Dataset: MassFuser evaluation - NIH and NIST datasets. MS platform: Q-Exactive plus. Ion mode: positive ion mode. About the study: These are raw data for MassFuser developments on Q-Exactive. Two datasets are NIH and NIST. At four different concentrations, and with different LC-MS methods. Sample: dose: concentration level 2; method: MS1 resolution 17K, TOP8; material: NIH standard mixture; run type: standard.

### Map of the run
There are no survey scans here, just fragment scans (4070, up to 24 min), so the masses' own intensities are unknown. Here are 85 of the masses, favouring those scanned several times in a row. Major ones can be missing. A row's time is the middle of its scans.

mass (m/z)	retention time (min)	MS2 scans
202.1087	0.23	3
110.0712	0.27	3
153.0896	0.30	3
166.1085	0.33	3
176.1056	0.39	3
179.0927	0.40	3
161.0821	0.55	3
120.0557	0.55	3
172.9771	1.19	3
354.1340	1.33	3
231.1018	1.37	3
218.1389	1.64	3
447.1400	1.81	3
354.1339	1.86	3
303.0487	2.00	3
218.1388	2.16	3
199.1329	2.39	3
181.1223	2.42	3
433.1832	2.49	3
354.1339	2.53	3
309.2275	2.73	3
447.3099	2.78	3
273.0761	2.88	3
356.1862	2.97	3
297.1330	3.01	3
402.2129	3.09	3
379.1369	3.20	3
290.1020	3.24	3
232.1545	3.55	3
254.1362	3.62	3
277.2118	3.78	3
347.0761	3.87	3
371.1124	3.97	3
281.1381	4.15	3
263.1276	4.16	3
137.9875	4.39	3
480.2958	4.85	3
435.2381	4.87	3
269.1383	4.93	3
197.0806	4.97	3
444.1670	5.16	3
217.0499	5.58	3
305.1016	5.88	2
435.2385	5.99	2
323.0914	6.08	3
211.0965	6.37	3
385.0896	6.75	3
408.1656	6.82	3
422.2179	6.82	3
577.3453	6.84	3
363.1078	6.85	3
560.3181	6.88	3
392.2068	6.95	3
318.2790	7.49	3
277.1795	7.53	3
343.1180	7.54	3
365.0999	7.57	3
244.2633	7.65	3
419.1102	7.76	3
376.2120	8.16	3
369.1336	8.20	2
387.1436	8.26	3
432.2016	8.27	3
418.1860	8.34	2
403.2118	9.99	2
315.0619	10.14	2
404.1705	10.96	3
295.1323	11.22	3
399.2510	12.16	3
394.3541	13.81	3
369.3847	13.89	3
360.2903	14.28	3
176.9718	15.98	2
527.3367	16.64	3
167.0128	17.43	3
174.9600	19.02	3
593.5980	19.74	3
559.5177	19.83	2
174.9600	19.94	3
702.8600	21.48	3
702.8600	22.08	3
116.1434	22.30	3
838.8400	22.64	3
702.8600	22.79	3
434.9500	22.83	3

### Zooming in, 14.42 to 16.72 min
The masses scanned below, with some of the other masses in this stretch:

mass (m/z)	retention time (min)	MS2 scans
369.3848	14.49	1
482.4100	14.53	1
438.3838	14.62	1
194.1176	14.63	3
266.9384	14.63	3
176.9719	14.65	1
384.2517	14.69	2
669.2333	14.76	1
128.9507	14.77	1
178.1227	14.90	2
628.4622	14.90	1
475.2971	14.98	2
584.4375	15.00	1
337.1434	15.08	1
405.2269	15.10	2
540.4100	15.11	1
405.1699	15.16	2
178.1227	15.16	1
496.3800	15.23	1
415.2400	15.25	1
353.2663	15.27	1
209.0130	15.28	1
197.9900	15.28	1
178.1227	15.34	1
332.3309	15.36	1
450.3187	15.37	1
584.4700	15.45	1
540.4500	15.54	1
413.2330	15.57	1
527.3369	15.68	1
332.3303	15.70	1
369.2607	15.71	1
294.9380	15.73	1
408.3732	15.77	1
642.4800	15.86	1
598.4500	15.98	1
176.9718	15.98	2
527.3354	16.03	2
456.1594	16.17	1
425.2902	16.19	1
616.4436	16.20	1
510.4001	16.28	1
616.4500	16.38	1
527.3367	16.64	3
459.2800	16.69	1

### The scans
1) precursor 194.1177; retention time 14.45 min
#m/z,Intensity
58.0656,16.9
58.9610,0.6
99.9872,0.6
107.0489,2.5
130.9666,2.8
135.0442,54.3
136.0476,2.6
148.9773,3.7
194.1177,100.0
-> Tentatively (4-carboxyphenyl)methyl-trimethylazanium, C[N+](C)(C)Cc1ccc(C(=O)O)cc1 (C11H16NO2, [M]+). Estimated probability 0.57.
Peaks:
- 194.1177: C11H16NO2+ (precursor)
- 135.0442: C8H7O2+ (loss of C3H9N)
- 107.0489: C7H7O+ (loss of C4H9NO)
- 58.0656: C3H8N+
Candidates for C11H16NO2 [M]+, with the chance of each:
- (4-carboxyphenyl)methyl-trimethylazanium, C[N+](C)(C)Cc1ccc(C(=O)O)cc1, p=0.57
- (3-carboxyphenyl)methyl-trimethylazanium, C[N+](C)(C)Cc1cccc(C(=O)O)c1, p=0.06
- none of these, p=0.37

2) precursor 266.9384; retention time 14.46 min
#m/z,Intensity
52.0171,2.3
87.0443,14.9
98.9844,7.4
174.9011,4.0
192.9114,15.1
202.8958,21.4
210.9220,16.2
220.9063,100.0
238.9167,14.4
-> Reads as inorganic or metal-containing ion. Estimated probability 0.80.

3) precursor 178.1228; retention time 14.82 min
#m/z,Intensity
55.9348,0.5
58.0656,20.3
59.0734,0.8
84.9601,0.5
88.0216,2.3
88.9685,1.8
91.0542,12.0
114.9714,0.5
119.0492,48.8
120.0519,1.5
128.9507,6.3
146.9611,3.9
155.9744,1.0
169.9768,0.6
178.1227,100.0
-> Ion formula C11H16NO+; adduct and structure open. Estimated probability 1.00. Class: Benzene and substituted derivatives.
Peaks:
- 178.1227: C11H16NO+ (precursor)
- 119.0492: C8H7O+ (loss of C3H9N)
- 91.0542: C7H7+ (loss of C4H9NO)
- 58.0656: C3H8N+
Candidates for C11H16NO [M]+, with the chance of each:
- (3-formylphenyl)methyl-trimethylazanium, C[N+](C)(C)Cc1cccc(C=O)c1, p=0.34
- (2-formylphenyl)methyl-trimethylazanium, C[N+](C)(C)Cc1ccccc1C=O, p=0.27
- trimethyl(phenacyl)azanium, C[N+](C)(C)CC(=O)c1ccccc1, p=0.16
- (4-formylphenyl)methyl-trimethylazanium, C[N+](C)(C)Cc1ccc(C=O)cc1, p=0.04
- none of these, p=0.19

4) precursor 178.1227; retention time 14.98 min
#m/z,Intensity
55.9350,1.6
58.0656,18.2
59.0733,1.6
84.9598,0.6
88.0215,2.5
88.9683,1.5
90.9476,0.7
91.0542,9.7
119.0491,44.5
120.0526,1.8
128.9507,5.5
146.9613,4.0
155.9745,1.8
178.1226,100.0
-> Ion formula C11H16NO+; adduct and structure open. Estimated probability 1.00.
Peaks:
- 178.1226: C11H16NO+ (precursor)
- 119.0491: C8H7O+ (loss of C3H9N)
- 91.0542: C7H7+ (loss of C4H9NO)
- 58.0656: C3H8N+
Candidates for C11H16NO [M]+, with the chance of each:
- (3-formylphenyl)methyl-trimethylazanium, C[N+](C)(C)Cc1cccc(C=O)c1, p=0.34
- (2-formylphenyl)methyl-trimethylazanium, C[N+](C)(C)Cc1ccccc1C=O, p=0.27
- trimethyl(phenacyl)azanium, C[N+](C)(C)CC(=O)c1ccccc1, p=0.16
- (4-formylphenyl)methyl-trimethylazanium, C[N+](C)(C)Cc1ccc(C=O)cc1, p=0.04
- none of these, p=0.19

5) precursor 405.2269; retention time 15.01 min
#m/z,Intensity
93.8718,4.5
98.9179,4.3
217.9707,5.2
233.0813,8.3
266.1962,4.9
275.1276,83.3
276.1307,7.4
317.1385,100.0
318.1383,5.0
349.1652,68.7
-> C23H33O6+; most likely C23H32O6 as [M+H]+. No structure assigned. Estimated probability 0.99. Class: Benzopyrans.
Peaks:
- 349.1652: C19H25O6+ (loss of C4H8)
- 317.1385: C18H21O5+ (loss of C5H12O)
- 275.1276: C16H19O4+
- 233.0813: C13H13O4+
Candidates for C23H32O6 [M+H]+, with the chance of each:
- CCCC(CC(=O)OC)c1c(O)c(CC=C(C)C)c(O)c2c1OC(C)C(C)C2=O, p=0.16
- CCCC(CC(=O)OC)c1c2c(c(O)c3c1OC(C)C(C)C3=O)CCC(C)(C)O2, p=0.08
- none of these, p=0.76

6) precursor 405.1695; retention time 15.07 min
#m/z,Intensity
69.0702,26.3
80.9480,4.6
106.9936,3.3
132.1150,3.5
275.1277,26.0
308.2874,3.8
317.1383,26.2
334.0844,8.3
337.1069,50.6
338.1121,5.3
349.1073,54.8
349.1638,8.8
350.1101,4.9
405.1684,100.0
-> Ion formula C25H25O5+; adduct and structure open. Estimated probability 0.94.
Peaks:
- 405.1684: C25H25O5+ (precursor)
- 349.1073: C21H17O5+ (loss of C4H8)
- 337.1069: C20H17O5+ (loss of C5H8)
- 334.0844: C20H14O5+•
- 317.1383: C18H21O5+ (loss of C7H4)
- 275.1277: C16H19O4+
- 69.0702: C5H9+

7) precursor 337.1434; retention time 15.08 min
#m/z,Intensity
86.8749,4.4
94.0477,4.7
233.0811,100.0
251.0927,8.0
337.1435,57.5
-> C21H21O4+; most likely C21H20O4 as [M+H]+. No structure assigned. Estimated probability 0.75.
Peaks:
- 337.1435: C21H21O4+ (precursor)
- 233.0811: C13H13O4+
Candidates for C21H20O4 [M+H]+, with the chance of each:
- Cc1c(O)c2c(c(C(=O)C=Cc3ccccc3)c1O)OC(C)(C)C=C2, p=0.24
- Cedreprenone, COc1cc(O)c2c(c1C(=O)C=Cc1ccccc1)OC(C)(C)C=C2, p=0.03
- none of these, p=0.73

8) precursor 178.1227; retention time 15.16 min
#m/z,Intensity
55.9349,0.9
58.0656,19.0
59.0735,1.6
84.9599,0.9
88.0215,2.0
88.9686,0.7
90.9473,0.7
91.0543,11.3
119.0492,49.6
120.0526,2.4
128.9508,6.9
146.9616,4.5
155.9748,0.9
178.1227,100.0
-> Ion formula C11H16NO+; adduct and structure open. Estimated probability 1.00. Class: Benzene and substituted derivatives.
Peaks:
- 178.1227: C11H16NO+ (precursor)
- 119.0492: C8H7O+ (loss of C3H9N)
- 91.0543: C7H7+ (loss of C4H9NO)
- 58.0656: C3H8N+
Candidates for C11H16NO [M]+, with the chance of each:
- (3-formylphenyl)methyl-trimethylazanium, C[N+](C)(C)Cc1cccc(C=O)c1, p=0.34
- (2-formylphenyl)methyl-trimethylazanium, C[N+](C)(C)Cc1ccccc1C=O, p=0.27
- trimethyl(phenacyl)azanium, C[N+](C)(C)CC(=O)c1ccccc1, p=0.16
- (4-formylphenyl)methyl-trimethylazanium, C[N+](C)(C)Cc1ccc(C=O)cc1, p=0.04
- none of these, p=0.19

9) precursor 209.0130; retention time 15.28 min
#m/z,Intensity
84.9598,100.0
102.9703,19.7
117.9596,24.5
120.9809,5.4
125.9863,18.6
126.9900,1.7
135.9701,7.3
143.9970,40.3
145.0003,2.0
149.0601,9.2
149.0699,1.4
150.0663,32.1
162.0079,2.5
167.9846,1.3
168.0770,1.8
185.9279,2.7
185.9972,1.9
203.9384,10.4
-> Reads as inorganic or metal-containing ion. Estimated probability 0.80.

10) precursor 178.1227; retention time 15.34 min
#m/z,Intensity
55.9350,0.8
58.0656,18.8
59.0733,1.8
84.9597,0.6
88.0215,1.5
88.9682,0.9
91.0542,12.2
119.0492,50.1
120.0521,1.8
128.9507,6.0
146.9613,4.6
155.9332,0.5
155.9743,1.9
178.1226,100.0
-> Ion formula C11H16NO+; adduct and structure open. Estimated probability 1.00. Class: Benzene and substituted derivatives.
Peaks:
- 178.1226: C11H16NO+ (precursor)
- 119.0492: C8H7O+ (loss of C3H9N)
- 91.0542: C7H7+ (loss of C4H9NO)
- 58.0656: C3H8N+
Candidates for C11H16NO [M]+, with the chance of each:
- (3-formylphenyl)methyl-trimethylazanium, C[N+](C)(C)Cc1cccc(C=O)c1, p=0.34
- (2-formylphenyl)methyl-trimethylazanium, C[N+](C)(C)Cc1ccccc1C=O, p=0.27
- trimethyl(phenacyl)azanium, C[N+](C)(C)CC(=O)c1ccccc1, p=0.16
- (4-formylphenyl)methyl-trimethylazanium, C[N+](C)(C)Cc1ccc(C=O)cc1, p=0.04
- none of these, p=0.19

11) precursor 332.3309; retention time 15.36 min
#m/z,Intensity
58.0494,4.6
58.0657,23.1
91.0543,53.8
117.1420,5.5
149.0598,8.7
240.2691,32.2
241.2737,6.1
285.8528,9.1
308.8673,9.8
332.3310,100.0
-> [M]+ of C23H42N: Benzyl-dimethyl-tetradecylammonium, CCCCCCCCCCCCCC[N+](C)(C)Cc1ccccc1, or an isomer much like it. Estimated probability 0.94. Class: Benzene and substituted derivatives.
Peaks:
- 332.3310: C23H42N+ (precursor)
- 240.2691: C16H34N+ (loss of C7H8)
- 91.0543: C7H7+
- 58.0657: C3H8N+

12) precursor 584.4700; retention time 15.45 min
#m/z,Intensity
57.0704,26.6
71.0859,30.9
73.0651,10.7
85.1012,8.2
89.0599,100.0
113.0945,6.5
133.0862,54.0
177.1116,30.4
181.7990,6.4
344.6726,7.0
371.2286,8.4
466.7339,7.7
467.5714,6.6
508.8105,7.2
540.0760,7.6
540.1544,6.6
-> [M+NH4]+ of C30H62O9; a weak lead is CCCCCCCCCCCCCCOCCOCCOCCOCCOCCOCCOCCOCCO or something close to it. Estimated probability 0.58. Class: Organooxygen compounds.
Peaks:
- 371.2286: C16H35O9+
- 177.1116: C8H17O4+
- 133.0862: C6H13O3+
- 89.0599: C4H9O2+
- 85.1012: C6H13+
- 73.0651: C4H9O+
- 71.0859: C5H11+
- 57.0704: C4H9+

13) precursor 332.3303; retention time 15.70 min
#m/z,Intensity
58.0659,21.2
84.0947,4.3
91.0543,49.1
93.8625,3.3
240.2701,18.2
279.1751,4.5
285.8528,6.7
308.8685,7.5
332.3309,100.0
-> [M]+ of C23H42N: Benzyl-dimethyl-tetradecylammonium, CCCCCCCCCCCCCC[N+](C)(C)Cc1ccccc1, or an isomer much like it. Estimated probability 0.92. Class: Benzene and substituted derivatives. A better scan would help confirm this.
Peaks:
- 332.3309: C23H42N+ (precursor)
- 91.0543: C7H7+
- 58.0659: C3H8N+

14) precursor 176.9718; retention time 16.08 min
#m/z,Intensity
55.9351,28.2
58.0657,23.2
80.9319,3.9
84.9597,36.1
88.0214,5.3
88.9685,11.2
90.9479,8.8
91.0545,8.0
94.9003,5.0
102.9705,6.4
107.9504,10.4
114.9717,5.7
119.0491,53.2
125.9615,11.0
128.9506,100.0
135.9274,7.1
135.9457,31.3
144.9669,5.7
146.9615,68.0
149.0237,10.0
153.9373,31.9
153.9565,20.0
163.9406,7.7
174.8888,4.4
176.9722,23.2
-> Reads as inorganic or metal-containing ion. Estimated probability 0.80.

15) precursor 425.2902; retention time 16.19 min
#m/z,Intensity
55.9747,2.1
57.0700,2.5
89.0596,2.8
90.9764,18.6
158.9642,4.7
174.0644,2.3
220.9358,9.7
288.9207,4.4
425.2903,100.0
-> By mass alone: 89.0596 C4H9O2+, 57.0700 C4H9+.

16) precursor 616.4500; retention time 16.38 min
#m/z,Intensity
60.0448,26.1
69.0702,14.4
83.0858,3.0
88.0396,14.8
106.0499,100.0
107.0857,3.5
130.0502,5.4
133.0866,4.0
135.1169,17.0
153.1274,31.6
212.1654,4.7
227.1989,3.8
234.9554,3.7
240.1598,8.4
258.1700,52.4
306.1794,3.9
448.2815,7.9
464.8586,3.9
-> By mass alone: 153.1274 C10H17O+, 135.1169 C10H15+, 130.0502 C5H8NO3+, 106.0499 C3H8NO3+, 88.0396 C3H6NO2+, 69.0702 C5H9+, 60.0448 C2H6NO+.

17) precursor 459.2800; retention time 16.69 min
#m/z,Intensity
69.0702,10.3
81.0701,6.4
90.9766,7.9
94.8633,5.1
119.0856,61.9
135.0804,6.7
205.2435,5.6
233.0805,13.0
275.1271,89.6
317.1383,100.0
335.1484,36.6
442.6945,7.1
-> By mass alone: 119.0856 C9H11+, 81.0701 C6H9+, 69.0702 C5H9+.

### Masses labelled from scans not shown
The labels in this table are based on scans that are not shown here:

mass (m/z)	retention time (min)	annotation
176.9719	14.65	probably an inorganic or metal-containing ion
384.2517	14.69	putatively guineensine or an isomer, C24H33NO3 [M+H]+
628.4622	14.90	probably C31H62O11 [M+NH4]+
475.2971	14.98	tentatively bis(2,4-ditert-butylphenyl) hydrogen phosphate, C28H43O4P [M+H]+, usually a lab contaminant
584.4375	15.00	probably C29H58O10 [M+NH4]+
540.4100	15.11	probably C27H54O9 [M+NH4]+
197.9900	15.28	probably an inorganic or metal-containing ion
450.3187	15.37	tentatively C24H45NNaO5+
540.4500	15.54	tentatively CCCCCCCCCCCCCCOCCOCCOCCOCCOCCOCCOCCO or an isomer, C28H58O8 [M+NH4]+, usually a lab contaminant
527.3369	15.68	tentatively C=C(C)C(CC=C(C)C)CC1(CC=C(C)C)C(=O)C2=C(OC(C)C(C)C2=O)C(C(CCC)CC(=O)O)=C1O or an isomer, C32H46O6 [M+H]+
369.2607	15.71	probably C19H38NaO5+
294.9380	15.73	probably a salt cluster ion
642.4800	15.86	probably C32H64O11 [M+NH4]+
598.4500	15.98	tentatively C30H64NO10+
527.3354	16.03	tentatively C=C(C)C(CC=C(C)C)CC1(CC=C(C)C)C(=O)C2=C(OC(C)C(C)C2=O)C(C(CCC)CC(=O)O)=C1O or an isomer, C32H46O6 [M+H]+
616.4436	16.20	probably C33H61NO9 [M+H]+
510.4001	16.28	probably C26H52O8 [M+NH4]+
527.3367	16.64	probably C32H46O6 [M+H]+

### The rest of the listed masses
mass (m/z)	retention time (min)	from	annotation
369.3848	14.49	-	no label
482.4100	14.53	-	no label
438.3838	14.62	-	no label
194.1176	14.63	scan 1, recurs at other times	tentatively (4-carboxyphenyl)methyl-trimethylazanium, C11H16NO2 [M]+, usually a lab contaminant (perhaps background, or a peak's tail)
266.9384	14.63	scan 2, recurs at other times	probably an inorganic or metal-containing ion (perhaps background, or a peak's tail)
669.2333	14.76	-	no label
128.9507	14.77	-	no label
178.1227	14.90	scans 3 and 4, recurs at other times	C11H16NO+ (perhaps background, or a peak's tail)
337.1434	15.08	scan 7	probably C21H20O4 [M+H]+
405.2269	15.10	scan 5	probably C23H32O6 [M+H]+
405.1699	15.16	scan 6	C25H25O5+
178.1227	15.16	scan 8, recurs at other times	C11H16NO+ (perhaps background, or a peak's tail)
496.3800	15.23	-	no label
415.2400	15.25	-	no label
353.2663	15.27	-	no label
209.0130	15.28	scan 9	probably an inorganic or metal-containing ion
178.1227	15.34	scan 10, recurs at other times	C11H16NO+ (perhaps background, or a peak's tail)
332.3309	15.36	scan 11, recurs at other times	Benzyl-dimethyl-tetradecylammonium or an isomer, C23H42N [M]+, usually a lab contaminant (perhaps background, or a peak's tail)
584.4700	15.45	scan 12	tentatively CCCCCCCCCCCCCCOCCOCCOCCOCCOCCOCCOCCOCCO or an isomer, C30H62O9 [M+NH4]+, usually a lab contaminant
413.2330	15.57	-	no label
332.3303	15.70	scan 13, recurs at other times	likely Benzyl-dimethyl-tetradecylammonium or an isomer, C23H42N [M]+, usually a lab contaminant (perhaps background, or a peak's tail)
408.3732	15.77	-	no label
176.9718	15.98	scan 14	probably an inorganic or metal-containing ion
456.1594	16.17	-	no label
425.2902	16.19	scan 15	no label
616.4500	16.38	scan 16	no label
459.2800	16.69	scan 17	no label